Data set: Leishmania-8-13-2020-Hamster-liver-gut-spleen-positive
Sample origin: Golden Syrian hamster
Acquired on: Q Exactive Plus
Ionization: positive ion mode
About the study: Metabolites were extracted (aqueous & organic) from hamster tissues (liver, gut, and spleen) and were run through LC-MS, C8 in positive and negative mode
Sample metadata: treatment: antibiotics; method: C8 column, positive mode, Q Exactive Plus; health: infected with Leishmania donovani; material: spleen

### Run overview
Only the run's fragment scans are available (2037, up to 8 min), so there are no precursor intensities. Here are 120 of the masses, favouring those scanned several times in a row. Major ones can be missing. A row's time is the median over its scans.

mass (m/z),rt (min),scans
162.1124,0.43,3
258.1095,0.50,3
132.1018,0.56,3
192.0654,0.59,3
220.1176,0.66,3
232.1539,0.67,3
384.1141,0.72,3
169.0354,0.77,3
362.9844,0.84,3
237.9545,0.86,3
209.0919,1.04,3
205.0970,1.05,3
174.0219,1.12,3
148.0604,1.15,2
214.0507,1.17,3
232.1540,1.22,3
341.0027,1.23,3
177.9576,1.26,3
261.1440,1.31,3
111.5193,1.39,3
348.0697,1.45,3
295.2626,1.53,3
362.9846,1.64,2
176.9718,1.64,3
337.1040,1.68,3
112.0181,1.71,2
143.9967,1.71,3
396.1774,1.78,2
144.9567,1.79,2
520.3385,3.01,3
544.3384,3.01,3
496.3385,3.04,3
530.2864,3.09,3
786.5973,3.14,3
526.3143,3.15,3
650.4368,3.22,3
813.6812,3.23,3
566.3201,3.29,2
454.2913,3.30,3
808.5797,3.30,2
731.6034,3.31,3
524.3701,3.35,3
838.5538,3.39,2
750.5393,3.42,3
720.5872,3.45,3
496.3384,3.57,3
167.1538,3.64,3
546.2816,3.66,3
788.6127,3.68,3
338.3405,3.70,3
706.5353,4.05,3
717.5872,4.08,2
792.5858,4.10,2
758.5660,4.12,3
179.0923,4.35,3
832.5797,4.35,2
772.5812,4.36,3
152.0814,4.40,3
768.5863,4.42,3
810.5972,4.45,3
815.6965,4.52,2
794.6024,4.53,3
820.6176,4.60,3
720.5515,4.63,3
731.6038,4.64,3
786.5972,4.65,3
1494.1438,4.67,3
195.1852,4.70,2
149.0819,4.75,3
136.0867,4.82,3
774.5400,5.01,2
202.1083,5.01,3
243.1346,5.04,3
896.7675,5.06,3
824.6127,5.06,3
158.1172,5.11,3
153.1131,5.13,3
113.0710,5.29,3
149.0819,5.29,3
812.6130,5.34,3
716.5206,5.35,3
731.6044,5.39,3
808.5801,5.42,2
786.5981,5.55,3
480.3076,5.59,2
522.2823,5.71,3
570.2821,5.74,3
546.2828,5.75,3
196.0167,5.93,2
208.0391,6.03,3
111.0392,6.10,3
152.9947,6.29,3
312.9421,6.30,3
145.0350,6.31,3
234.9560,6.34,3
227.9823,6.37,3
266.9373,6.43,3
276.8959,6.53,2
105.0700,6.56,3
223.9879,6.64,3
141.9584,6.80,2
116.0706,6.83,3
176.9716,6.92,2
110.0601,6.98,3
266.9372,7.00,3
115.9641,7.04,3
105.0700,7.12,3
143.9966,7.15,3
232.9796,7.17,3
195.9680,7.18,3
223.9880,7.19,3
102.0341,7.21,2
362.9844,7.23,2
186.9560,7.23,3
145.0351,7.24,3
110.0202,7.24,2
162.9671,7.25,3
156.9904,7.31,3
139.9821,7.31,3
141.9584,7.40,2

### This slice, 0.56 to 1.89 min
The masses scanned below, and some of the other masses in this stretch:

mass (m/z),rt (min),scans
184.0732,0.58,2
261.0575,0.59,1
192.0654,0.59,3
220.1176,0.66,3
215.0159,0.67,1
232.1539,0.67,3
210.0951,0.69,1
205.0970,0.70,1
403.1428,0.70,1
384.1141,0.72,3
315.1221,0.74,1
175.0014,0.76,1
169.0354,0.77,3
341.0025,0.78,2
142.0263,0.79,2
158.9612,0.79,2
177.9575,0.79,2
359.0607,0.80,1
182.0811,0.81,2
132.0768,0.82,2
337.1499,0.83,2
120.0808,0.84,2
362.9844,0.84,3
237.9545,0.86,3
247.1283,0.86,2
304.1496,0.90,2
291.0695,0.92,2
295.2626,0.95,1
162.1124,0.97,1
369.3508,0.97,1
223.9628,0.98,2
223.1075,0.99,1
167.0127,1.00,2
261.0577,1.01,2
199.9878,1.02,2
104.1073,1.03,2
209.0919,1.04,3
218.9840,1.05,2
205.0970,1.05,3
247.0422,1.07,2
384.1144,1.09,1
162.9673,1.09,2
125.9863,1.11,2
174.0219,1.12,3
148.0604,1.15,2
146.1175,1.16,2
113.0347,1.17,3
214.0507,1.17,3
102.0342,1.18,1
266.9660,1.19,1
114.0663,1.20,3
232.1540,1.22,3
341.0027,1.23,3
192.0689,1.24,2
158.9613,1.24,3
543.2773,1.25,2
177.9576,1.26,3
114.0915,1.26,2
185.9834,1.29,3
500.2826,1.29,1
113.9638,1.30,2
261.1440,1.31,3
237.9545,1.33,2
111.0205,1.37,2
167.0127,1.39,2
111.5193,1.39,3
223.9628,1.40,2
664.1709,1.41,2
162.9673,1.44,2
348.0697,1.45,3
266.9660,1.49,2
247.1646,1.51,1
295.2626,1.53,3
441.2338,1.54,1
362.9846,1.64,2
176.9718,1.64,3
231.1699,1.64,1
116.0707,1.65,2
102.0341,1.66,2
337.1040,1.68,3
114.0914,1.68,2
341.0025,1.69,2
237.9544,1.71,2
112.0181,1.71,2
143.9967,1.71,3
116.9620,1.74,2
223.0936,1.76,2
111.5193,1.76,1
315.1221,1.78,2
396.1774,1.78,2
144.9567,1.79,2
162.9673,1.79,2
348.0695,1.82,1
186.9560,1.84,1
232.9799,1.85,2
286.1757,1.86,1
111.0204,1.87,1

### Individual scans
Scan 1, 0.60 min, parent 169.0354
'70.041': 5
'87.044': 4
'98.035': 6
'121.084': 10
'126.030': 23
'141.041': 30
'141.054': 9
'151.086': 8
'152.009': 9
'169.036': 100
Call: Tentatively Uric acid, O=c1[nH]c(=O)c2[nH]c(O)nc2[nH]1 (C5H4N4O3, [M+H]+). Estimated probability 0.58. Likely class: Imidazopyrimidines.
Fragment ions:
  169.036 = C5H5N4O3+ (precursor)
  141.041 = C4H5N4O2+ (CO lost)
  126.030 = C4H4N3O2+ (HNCO lost)
  98.035 = C3H4N3O+ (C2HNO2 lost)
Chance of each structure for C5H4N4O3 [M+H]+:
  Uric acid, O=c1[nH]c(=O)c2[nH]c(O)nc2[nH]1 58%
  2,4-dihydro-1H-pyrazolo[4,3-d]pyrimidine-3,5,7-trione, O=c1[nH]c(=O)c2[nH][nH]c(=O)c2[nH]1 6%
  not listed 36%

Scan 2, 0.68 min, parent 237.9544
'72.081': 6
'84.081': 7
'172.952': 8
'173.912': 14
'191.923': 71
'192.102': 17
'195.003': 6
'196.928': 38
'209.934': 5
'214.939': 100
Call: Reads as iron adduct ion (FeC6H4N3O4+). Estimated probability 0.65.

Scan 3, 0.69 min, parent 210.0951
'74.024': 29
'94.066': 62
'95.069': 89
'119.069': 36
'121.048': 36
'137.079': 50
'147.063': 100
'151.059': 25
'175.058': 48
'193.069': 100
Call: Ion formula C10H13N2O3+; adduct and structure open. The selected precursor is its M+1 isotope peak.

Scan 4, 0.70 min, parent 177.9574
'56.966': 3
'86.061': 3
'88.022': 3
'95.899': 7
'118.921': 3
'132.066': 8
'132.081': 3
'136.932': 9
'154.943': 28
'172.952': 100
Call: Reads as inorganic or metal-containing ion. Estimated probability 0.80.

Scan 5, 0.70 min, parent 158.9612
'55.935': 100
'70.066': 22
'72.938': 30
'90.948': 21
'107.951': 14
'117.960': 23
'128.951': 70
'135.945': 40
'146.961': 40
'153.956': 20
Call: Reads as inorganic or metal-containing ion. Estimated probability 0.80.

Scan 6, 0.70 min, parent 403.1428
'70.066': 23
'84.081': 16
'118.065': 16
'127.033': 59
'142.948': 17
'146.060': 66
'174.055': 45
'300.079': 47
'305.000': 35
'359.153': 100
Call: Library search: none. Formula: undetermined. By mass alone: 118.065 C8H8N+, 84.081 C5H10N+, 70.066 C4H8N+. Often a marker: 84.081 (lysine or pipecolate immonium), 70.066 (proline immonium); isomers are possible.

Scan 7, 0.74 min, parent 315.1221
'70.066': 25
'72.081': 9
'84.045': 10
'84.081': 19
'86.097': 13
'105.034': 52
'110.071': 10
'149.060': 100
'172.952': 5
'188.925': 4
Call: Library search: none. Formula: undetermined. By mass alone: 110.071 C5H8N3+, 86.097 C5H12N+, 84.081 C5H10N+, 84.045 C4H6NO+, 72.081 C4H10N+, 70.066 C4H8N+. Often a marker: 84.081 (lysine or pipecolate immonium), 70.066 (proline immonium); isomers are possible.

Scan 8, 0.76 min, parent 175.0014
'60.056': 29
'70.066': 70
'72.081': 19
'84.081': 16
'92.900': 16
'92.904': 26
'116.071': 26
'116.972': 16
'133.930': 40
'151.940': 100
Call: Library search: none. Formula: undetermined.

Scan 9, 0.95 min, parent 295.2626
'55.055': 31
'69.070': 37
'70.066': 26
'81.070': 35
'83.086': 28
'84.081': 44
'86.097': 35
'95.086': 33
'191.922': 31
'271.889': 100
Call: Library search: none. Formula: undetermined. By mass alone: 95.086 C7H11+, 86.097 C5H12N+, 84.081 C5H10N+, 83.086 C6H11+, 81.070 C6H9+, 70.066 C4H8N+, 69.070 C5H9+, 55.055 C4H7+. Often a marker: 86.097 (leucine or isoleucine immonium), 84.081 (lysine or pipecolate immonium), 70.066 (proline immonium); isomers are possible.

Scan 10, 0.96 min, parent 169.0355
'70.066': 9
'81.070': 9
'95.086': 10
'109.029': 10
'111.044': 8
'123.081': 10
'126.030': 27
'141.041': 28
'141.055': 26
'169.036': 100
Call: Tentatively Uric acid, O=c1[nH]c(=O)c2[nH]c(O)nc2[nH]1 (C5H4N4O3, [M+H]+).

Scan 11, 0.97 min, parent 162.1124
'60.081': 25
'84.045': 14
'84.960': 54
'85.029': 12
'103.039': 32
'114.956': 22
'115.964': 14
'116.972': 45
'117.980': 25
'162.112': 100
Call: Ion formula C7H16NO3+; adduct and structure open.

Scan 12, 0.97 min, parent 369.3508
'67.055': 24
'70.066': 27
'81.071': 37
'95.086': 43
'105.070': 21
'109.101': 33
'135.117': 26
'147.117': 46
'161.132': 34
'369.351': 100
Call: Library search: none. Formula: undetermined. By mass alone: 147.117 C11H15+, 135.117 C10H15+, 109.101 C8H13+, 105.070 C8H9+, 95.086 C7H11+, 81.071 C6H9+, 70.066 C4H8N+, 67.055 C5H7+. Often a marker: 70.066 (proline immonium); isomers are possible.

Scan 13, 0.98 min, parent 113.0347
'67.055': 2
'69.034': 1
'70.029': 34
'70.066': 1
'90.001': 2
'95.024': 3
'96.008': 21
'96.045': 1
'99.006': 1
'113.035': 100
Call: Tentatively Uracil, O=c1cc[nH]c(=O)[nH]1 (C4H4N2O2, [M+H]+). Estimated probability 0.66. Likely class: Diazines.
Fragment ions:
  113.035 = C4H5N2O2+ (precursor)
  96.008 = C4H2NO2+ (NH3 lost)
  95.024 = C4H3N2O+ (H2O lost)
  70.029 = C3H4NO+ (HNCO lost)
Chance of each structure for C4H4N2O2 [M+H]+:
  Uracil, O=c1cc[nH]c(=O)[nH]1 66%
  not listed 34%

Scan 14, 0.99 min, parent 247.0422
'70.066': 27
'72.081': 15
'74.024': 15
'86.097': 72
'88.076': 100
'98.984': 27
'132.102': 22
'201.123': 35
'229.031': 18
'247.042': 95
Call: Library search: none. Formula: undetermined.

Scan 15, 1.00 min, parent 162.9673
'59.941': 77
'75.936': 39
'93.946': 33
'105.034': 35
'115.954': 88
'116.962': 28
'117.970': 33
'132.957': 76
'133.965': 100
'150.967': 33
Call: Reads as inorganic or metal-containing ion. Estimated probability 0.80.

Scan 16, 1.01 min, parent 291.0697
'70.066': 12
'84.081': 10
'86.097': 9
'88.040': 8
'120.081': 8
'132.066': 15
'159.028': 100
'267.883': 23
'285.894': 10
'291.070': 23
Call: Likely Inosine, O=c1nc[nH]c2c1ncn2C1OC(CO)C(O)C1O (C10H12N4O5, [M+Na]+). Estimated probability 0.71. Likely class: Purine nucleosides.
Fragment ions:
  291.070 = C10H12N4NaO5+ (precursor)
  159.028 = C5H4N4NaO+ (C5H8O4 lost)
  132.066 = C5H10NO3+ (C5H2N3NaO2 lost)
  120.081 = C8H10N+ (C2H2N3NaO5 lost)
  88.040 = C3H6NO2+
  84.081 = C5H10N+
  70.066 = C4H8N+
Chance of each structure for C10H12N4O5 [M+Na]+:
  Inosine, O=c1nc[nH]c2c1ncn2C1OC(CO)C(O)C1O 71%
  Allopurinol riboside, OCC1OC(n2ncc3c(O)ncnc32)C(O)C1O 4%
  not listed 25%

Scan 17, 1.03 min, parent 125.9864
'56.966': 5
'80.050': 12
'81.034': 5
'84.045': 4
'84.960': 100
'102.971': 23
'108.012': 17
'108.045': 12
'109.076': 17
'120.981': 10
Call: Reads as calcium adduct ion (CaC3H4NO2+). Estimated probability 0.65.

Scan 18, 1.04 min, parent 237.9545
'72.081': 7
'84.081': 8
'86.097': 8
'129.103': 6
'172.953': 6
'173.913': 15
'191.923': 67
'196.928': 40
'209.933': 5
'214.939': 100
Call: Reads as inorganic or metal-containing ion. Estimated probability 0.80.

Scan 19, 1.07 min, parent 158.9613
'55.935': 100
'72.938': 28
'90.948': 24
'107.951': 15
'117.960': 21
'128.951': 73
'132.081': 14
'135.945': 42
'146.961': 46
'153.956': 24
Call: Reads as salt cluster ion. Estimated probability 0.80.

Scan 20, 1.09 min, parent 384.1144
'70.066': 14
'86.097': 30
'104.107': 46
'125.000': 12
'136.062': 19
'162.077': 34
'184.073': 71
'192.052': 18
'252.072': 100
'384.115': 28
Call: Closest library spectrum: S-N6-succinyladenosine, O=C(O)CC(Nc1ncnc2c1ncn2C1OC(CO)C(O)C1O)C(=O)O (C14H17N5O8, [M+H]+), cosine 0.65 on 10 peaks; too weak to name it. Formula: undetermined. Mass differences fit C5H8O4 to 252.072. By mass alone: 104.107 C5H14NO+, 86.097 C5H12N+, 70.066 C4H8N+. Often a marker: 104.107 (choline); isomers are possible.

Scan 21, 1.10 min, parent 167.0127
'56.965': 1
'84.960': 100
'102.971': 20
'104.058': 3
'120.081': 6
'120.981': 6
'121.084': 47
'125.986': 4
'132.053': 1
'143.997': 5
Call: Reads as inorganic or metal-containing ion. This scan alone may not settle the call. Estimated probability 0.78.

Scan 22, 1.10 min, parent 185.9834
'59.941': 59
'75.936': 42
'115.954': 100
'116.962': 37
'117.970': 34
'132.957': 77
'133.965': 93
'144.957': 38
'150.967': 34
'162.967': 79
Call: Reads as inorganic or metal-containing ion. Estimated probability 0.80.

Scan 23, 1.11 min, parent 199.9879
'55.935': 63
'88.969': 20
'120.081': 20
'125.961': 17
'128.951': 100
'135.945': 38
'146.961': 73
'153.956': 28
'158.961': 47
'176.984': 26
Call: Reads as inorganic or metal-containing ion. Estimated probability 0.80.

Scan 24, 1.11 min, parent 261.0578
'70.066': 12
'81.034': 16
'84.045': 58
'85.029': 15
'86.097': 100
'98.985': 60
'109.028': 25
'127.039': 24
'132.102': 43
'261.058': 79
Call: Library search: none. Formula: undetermined. By mass alone: 85.029 C4H5O2+, 81.034 C5H5O+.

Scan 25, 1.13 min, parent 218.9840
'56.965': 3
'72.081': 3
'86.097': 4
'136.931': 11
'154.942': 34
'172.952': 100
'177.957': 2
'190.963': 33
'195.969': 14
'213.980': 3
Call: Reads as inorganic or metal-containing ion. Estimated probability 0.80.

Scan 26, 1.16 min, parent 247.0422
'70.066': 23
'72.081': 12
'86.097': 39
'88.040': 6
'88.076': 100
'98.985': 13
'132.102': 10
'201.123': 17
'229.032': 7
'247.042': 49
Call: Tentative composition C8H8N4NaO4+. Another ion of the same compound would help confirm this. Some main peaks are unassigned, so the spectrum may be mixed.

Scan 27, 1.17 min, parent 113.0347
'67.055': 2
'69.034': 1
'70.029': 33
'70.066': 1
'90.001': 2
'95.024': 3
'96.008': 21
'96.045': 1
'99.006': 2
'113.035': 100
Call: Tentatively Uracil, O=c1cc[nH]c(=O)[nH]1 (C4H4N2O2, [M+H]+). Estimated probability 0.66. Likely class: Diazines.
Fragment ions:
  113.035 = C4H5N2O2+ (precursor)
  96.008 = C4H2NO2+ (NH3 lost)
  95.024 = C4H3N2O+ (H2O lost)
  70.029 = C3H4NO+ (HNCO lost)
Chance of each structure for C4H4N2O2 [M+H]+:
  Uracil, O=c1cc[nH]c(=O)[nH]1 66%
  not listed 34%

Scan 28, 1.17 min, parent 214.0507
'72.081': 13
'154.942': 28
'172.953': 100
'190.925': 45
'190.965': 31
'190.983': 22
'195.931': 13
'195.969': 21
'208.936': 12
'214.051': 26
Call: Ion formula C7H13NNaO3S+; adduct and structure open. Another ion of the same compound would help confirm this. Some main peaks are unassigned, so the spectrum may be mixed.

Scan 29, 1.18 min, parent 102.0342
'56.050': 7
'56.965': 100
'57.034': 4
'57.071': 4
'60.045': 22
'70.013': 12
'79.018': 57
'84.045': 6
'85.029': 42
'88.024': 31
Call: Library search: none. Formula: undetermined.

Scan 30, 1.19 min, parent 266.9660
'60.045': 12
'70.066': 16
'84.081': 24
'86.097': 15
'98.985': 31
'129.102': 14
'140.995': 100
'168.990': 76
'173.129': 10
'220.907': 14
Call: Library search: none. Formula: undetermined. Mass differences fit H3PO4 to 168.990. By mass alone: 60.045 C2H6NO+.

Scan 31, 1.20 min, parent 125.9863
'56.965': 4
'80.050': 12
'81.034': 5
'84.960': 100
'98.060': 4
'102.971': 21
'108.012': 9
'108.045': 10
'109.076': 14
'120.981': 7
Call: Reads as calcium adduct ion (CaC3H4NO2+). Estimated probability 0.65.

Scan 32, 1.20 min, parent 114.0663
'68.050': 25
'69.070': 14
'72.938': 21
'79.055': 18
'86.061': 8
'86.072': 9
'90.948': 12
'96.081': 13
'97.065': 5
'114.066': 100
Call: Ion formula C4H8N3O+; adduct and structure open.

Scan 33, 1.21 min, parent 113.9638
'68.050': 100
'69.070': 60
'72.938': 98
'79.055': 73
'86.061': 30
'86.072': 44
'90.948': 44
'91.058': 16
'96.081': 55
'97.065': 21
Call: Reads as iron adduct ion (FeC2H4NO+). Estimated probability 0.97.

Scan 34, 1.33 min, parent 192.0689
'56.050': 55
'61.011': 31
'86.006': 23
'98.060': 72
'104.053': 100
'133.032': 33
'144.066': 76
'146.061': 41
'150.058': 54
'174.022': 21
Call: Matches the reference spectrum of N-acetyl-dl-methionine. Formula C7H13NO3S, ion [M+H]+, structure N(C(C)=O)C(CCSC)C(=O)O. (Carboxylic acids and derivatives).
Fragment ions:
  150.058 = C5H12NO2S+ (C2H2O lost)
  144.066 = C6H10NO3+ (CH4S lost)
  133.032 = C5H9O2S+ (*C(CCSC)C(=O)O)
  104.053 = C4H10NS+ (C3H4O3 lost)
  98.060 = C5H8NO+ (C2H6O2S lost)
  86.006 = C3H4NS+ (C4H10O3 lost)
  61.011 = C2H5S+ (C5H9NO3 lost)
  56.050 = C3H6N+ (C4H8O3S lost)

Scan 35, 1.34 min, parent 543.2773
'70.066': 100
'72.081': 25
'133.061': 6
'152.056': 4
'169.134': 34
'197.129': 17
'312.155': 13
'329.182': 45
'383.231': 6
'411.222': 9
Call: Ion C23H39N6O9+, likely [M+H]+ of C23H38N6O9; structure open. Estimated probability 0.98. Likely class: Polypeptides.
Fragment ions:
  411.222 = C14H31N6O8+ (C9H8O lost)
  312.155 = C14H22N3O5+
  197.129 = C10H17N2O2+
  169.134 = C9H17N2O+
  133.061 = C4H9N2O3+
  72.081 = C4H10N+
  70.066 = C4H8N+
Chance of each structure for C23H38N6O9 [M+H]+:
  CC(C)C(N)C(=O)NC(CC(=O)O)C(=O)N1CCCC1C(=O)NC(C(=O)NC(CC(N)=O)C(=O)O)C(C)C (in silico) 20%
  not listed 80%

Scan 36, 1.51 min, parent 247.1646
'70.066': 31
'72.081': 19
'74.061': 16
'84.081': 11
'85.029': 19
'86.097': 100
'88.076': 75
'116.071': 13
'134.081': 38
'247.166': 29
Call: Ion C11H23N2O4+, likely [M+H]+ of C11H22N2O4; structure open. Estimated probability 0.99. Likely class: Carboxylic acids and derivatives.
Fragment ions:
  247.166 = C11H23N2O4+ (precursor)
  134.081 = C5H12NO3+ (C6H11NO lost)
  116.071 = C5H10NO2+ (C6H13NO2 lost)
  88.076 = C4H10NO+ (C7H13NO3 lost)
  86.097 = C5H12N+ (C6H11NO4 lost)
  85.029 = C4H5O2+ (C7H18N2O2 lost)
  84.081 = C5H10N+ (C6H13NO4 lost)
  74.061 = C3H8NO+ (C8H15NO3 lost)
  72.081 = C4H10N+ (C7H13NO4 lost)
  70.066 = C4H8N+ (C7H15NO4 lost)
Chance of each structure for C11H22N2O4 [M+H]+:
  CC(C)CC(N)C(=O)NC(C(=O)O)C(C)CO (in silico) 14%
  CC(C)CC(N)C(=O)N(C)C(C(=O)O)C(C)O 13%
  CCC(C)C(N)C(=O)NC(C(=O)O)C(C)CO (in silico) 4%
  not listed 69%

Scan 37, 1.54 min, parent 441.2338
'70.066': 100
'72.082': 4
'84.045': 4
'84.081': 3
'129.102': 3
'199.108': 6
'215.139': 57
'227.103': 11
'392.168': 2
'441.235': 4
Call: Ion C20H33N4O7+, likely [M+H]+ of C20H32N4O7; structure open. Estimated probability 1.00. Likely class: Polypeptides.
Fragment ions:
  441.235 = C20H33N4O7+ (precursor)
  227.103 = C10H15N2O4+
  215.139 = C10H19N2O3+
  199.108 = C9H15N2O3+
  70.066 = C4H8N+
Chance of each structure for C20H32N4O7 [M+H]+:
  CC(C)C(NC(=O)C1CCCN1C(=O)C(CCC(=O)O)NC(=O)C1CCCN1)C(=O)O (in silico) 17%
  CC(C)C(NC(=O)C1CCCN1C(=O)C1CCCN1C(=O)C(N)CCC(=O)O)C(=O)O (in silico) 5%
  not listed 78%

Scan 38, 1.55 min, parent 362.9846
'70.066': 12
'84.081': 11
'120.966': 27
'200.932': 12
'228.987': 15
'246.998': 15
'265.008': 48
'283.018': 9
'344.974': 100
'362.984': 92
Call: Putatively Fosfructose (C6H14O12P2, [M+Na]+): O=P(O)(O)OCC1OC(O)(COP(=O)(O)O)C(O)C1O Alternative with the same formula: Fructose 1,6-biphosphate (O=C(C(O)COP(=O)(O)O)C(O)C(O)COP(=O)(O)O). Compound class: Organic oxygen compounds / Organooxygen compounds.
Fragment ions:
  362.984 = C6H14NaO12P2+ (precursor)
  344.974 = C6H12NaO11P2+ (H2O lost)
  265.008 = C6H11NaO8P+ (H3PO4 lost)
  228.987 = CH11O9P2+ (C5H3NaO3 lost)
  200.932 = H4NaO7P2+ (C6H10O5 lost)

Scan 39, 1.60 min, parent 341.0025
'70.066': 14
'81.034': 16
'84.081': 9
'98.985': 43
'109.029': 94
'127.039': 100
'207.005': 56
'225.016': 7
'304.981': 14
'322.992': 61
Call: Comes out with scan 38, and together they fit one molecule, C6H14O12P2, as [M+Na]+ there and [M+H]+ here. Putatively Fosfructose (C6H14O12P2, [M+H]+): O=P(O)(O)OCC1OC(O)(COP(=O)(O)O)C(O)C1O Regioisomers cannot be ruled out by MS2. Belongs to Organic oxygen compounds / Organooxygen compounds.
Fragment ions:
  322.992 = C6H13O11P2+ (H2O lost)
  304.981 = C6H11O10P2+ (2 H2O lost)
  127.039 = C6H7O3+
  109.029 = C6H5O2+
  98.985 = H4O4P+
  81.034 = C5H5O+

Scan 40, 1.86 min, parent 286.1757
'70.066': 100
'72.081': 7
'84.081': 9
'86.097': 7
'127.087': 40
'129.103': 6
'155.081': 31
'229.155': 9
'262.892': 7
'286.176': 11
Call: Ion C13H24N3O4+, likely [M+H]+ of C13H23N3O4; structure open. Estimated probability 0.98.
Fragment ions:
  286.176 = C13H24N3O4+ (precursor)
  229.155 = C11H21N2O3+ (C2H3NO lost)
  155.081 = C7H11N2O2+ (C6H13NO2 lost)
  129.103 = C6H13N2O+ (C7H11NO3 lost)
  127.087 = C6H11N2O+ (C7H13NO3 lost)
  86.097 = C5H12N+
  84.081 = C5H10N+
  72.081 = C4H10N+
  70.066 = C4H8N+
Chance of each structure for C13H23N3O4 [M+H]+:
  Gly-Pro-Ile, CCC(C)C(NC(=O)C1CCCN1C(=O)CN)C(=O)O 16%
  Gly-Pro-Leu, CC(C)CC(NC(=O)C1CCCN1C(=O)CN)C(=O)O 10%
  not listed 74%

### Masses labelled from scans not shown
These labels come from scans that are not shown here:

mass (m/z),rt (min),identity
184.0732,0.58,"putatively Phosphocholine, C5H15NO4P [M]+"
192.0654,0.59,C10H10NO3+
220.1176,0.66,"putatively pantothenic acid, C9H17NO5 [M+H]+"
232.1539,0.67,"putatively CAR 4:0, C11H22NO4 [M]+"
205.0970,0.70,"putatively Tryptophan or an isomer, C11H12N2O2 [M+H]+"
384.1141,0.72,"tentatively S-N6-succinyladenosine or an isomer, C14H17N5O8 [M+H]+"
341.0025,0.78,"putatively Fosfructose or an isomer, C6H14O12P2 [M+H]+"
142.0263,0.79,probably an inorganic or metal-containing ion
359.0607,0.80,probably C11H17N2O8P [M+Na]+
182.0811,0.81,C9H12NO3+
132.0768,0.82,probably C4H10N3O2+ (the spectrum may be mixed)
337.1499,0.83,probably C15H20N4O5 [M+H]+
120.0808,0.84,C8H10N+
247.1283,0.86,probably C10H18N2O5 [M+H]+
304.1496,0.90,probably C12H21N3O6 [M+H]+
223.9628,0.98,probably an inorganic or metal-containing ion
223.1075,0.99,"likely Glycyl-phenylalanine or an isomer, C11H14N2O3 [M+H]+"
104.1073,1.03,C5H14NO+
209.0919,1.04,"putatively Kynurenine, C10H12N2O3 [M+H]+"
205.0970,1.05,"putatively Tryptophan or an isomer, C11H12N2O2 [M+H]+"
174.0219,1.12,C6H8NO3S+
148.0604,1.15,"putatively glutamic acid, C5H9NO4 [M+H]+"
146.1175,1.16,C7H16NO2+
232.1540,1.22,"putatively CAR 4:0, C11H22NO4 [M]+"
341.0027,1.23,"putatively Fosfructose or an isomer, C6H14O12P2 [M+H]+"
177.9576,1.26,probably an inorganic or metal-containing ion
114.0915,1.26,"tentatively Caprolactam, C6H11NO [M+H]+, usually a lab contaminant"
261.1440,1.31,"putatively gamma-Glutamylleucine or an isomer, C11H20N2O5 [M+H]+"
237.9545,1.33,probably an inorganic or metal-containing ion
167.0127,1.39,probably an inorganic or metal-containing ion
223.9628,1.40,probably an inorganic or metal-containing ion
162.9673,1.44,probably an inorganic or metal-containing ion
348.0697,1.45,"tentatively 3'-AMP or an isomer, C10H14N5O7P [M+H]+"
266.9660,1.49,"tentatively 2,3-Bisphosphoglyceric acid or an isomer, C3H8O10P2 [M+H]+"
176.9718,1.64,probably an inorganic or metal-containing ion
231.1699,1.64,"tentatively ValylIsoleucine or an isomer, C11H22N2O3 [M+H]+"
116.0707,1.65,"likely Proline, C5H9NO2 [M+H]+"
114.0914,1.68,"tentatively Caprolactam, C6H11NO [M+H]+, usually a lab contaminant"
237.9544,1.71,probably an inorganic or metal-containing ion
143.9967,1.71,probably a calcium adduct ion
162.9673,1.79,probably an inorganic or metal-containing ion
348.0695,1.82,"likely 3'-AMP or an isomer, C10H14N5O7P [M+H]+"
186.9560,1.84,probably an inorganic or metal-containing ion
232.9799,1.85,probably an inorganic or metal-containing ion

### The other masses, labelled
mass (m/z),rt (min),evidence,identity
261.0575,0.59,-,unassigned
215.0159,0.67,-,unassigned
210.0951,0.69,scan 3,perhaps an isotope peak of C10H13N2O3+
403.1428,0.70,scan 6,unassigned
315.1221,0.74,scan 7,unassigned
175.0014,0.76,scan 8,unassigned
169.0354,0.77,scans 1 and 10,"tentatively Uric acid, C5H4N4O3 [M+H]+"
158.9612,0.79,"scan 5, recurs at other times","probably an inorganic or metal-containing ion (perhaps background, or a peak's tail)"
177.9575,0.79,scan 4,probably an inorganic or metal-containing ion
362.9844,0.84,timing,probably [M+Na]+ of the molecule that gives 341.0025 (putatively Fosfructose or an isomer)
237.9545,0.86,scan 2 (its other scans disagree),probably an iron adduct ion
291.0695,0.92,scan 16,"likely Inosine, C10H12N4O5 [M+Na]+"
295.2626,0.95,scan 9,unassigned
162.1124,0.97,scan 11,probably C7H16NO3+
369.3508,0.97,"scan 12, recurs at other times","unassigned (perhaps background, or a peak's tail)"
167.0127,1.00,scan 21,probably an inorganic or metal-containing ion
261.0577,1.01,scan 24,unassigned
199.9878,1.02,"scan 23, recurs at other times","probably an inorganic or metal-containing ion (perhaps background, or a peak's tail)"
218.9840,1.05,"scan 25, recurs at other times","probably an inorganic or metal-containing ion (perhaps background, or a peak's tail)"
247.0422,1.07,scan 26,tentatively C8H8N4NaO4+ (the spectrum may be mixed)
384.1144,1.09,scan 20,unassigned
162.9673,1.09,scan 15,probably an inorganic or metal-containing ion
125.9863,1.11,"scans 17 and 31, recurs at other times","probably a calcium adduct ion (perhaps background, or a peak's tail)"
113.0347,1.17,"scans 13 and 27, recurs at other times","tentatively Uracil, C4H4N2O2 [M+H]+ (perhaps background, or a peak's tail)"
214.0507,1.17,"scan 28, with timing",probably [M+Na]+ of the molecule that gives 192.0689 (putatively N-acetyl-dl-methionine)
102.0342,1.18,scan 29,unassigned
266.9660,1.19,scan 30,unassigned
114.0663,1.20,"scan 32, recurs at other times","probably C4H8N3O+ (perhaps background, or a peak's tail)"
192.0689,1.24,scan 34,"putatively N-acetyl-dl-methionine, C7H13NO3S [M+H]+"
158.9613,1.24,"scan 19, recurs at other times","probably a salt cluster ion (perhaps background, or a peak's tail)"
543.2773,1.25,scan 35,probably C23H38N6O9 [M+H]+
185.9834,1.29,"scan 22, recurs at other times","probably an inorganic or metal-containing ion (perhaps background, or a peak's tail)"
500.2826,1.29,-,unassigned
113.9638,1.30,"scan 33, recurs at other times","probably an iron adduct ion (perhaps background, or a peak's tail)"
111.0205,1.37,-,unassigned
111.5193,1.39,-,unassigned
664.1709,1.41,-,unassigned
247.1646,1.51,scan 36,probably C11H22N2O4 [M+H]+
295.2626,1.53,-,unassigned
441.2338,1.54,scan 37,probably C20H32N4O7 [M+H]+
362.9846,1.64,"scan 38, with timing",probably [M+Na]+ of the molecule that gives 341.0025 (putatively Fosfructose or an isomer)
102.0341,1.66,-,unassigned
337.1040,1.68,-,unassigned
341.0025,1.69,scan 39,"putatively Fosfructose or an isomer, C6H14O12P2 [M+H]+"
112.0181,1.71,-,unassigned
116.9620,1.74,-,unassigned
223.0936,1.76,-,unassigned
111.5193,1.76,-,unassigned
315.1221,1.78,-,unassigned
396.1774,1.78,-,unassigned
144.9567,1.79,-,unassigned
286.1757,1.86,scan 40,probably C13H23N3O4 [M+H]+
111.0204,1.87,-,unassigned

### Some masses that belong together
- At 0.78 min, 2 masses probably come from one molecule, putatively Fosfructose or an isomer (C6H14O12P2): 341.0025 [M+H]+ and 362.9844 [M+Na]+.
- At 1.24 min, 2 masses probably come from one molecule, putatively N-acetyl-dl-methionine (C7H13NO3S): 192.0689 [M+H]+ and 214.0507 [M+Na]+.
- At 1.69 min, 2 masses probably come from one molecule, putatively Fosfructose or an isomer (C6H14O12P2): 341.0025 [M+H]+ and 362.9846 [M+Na]+.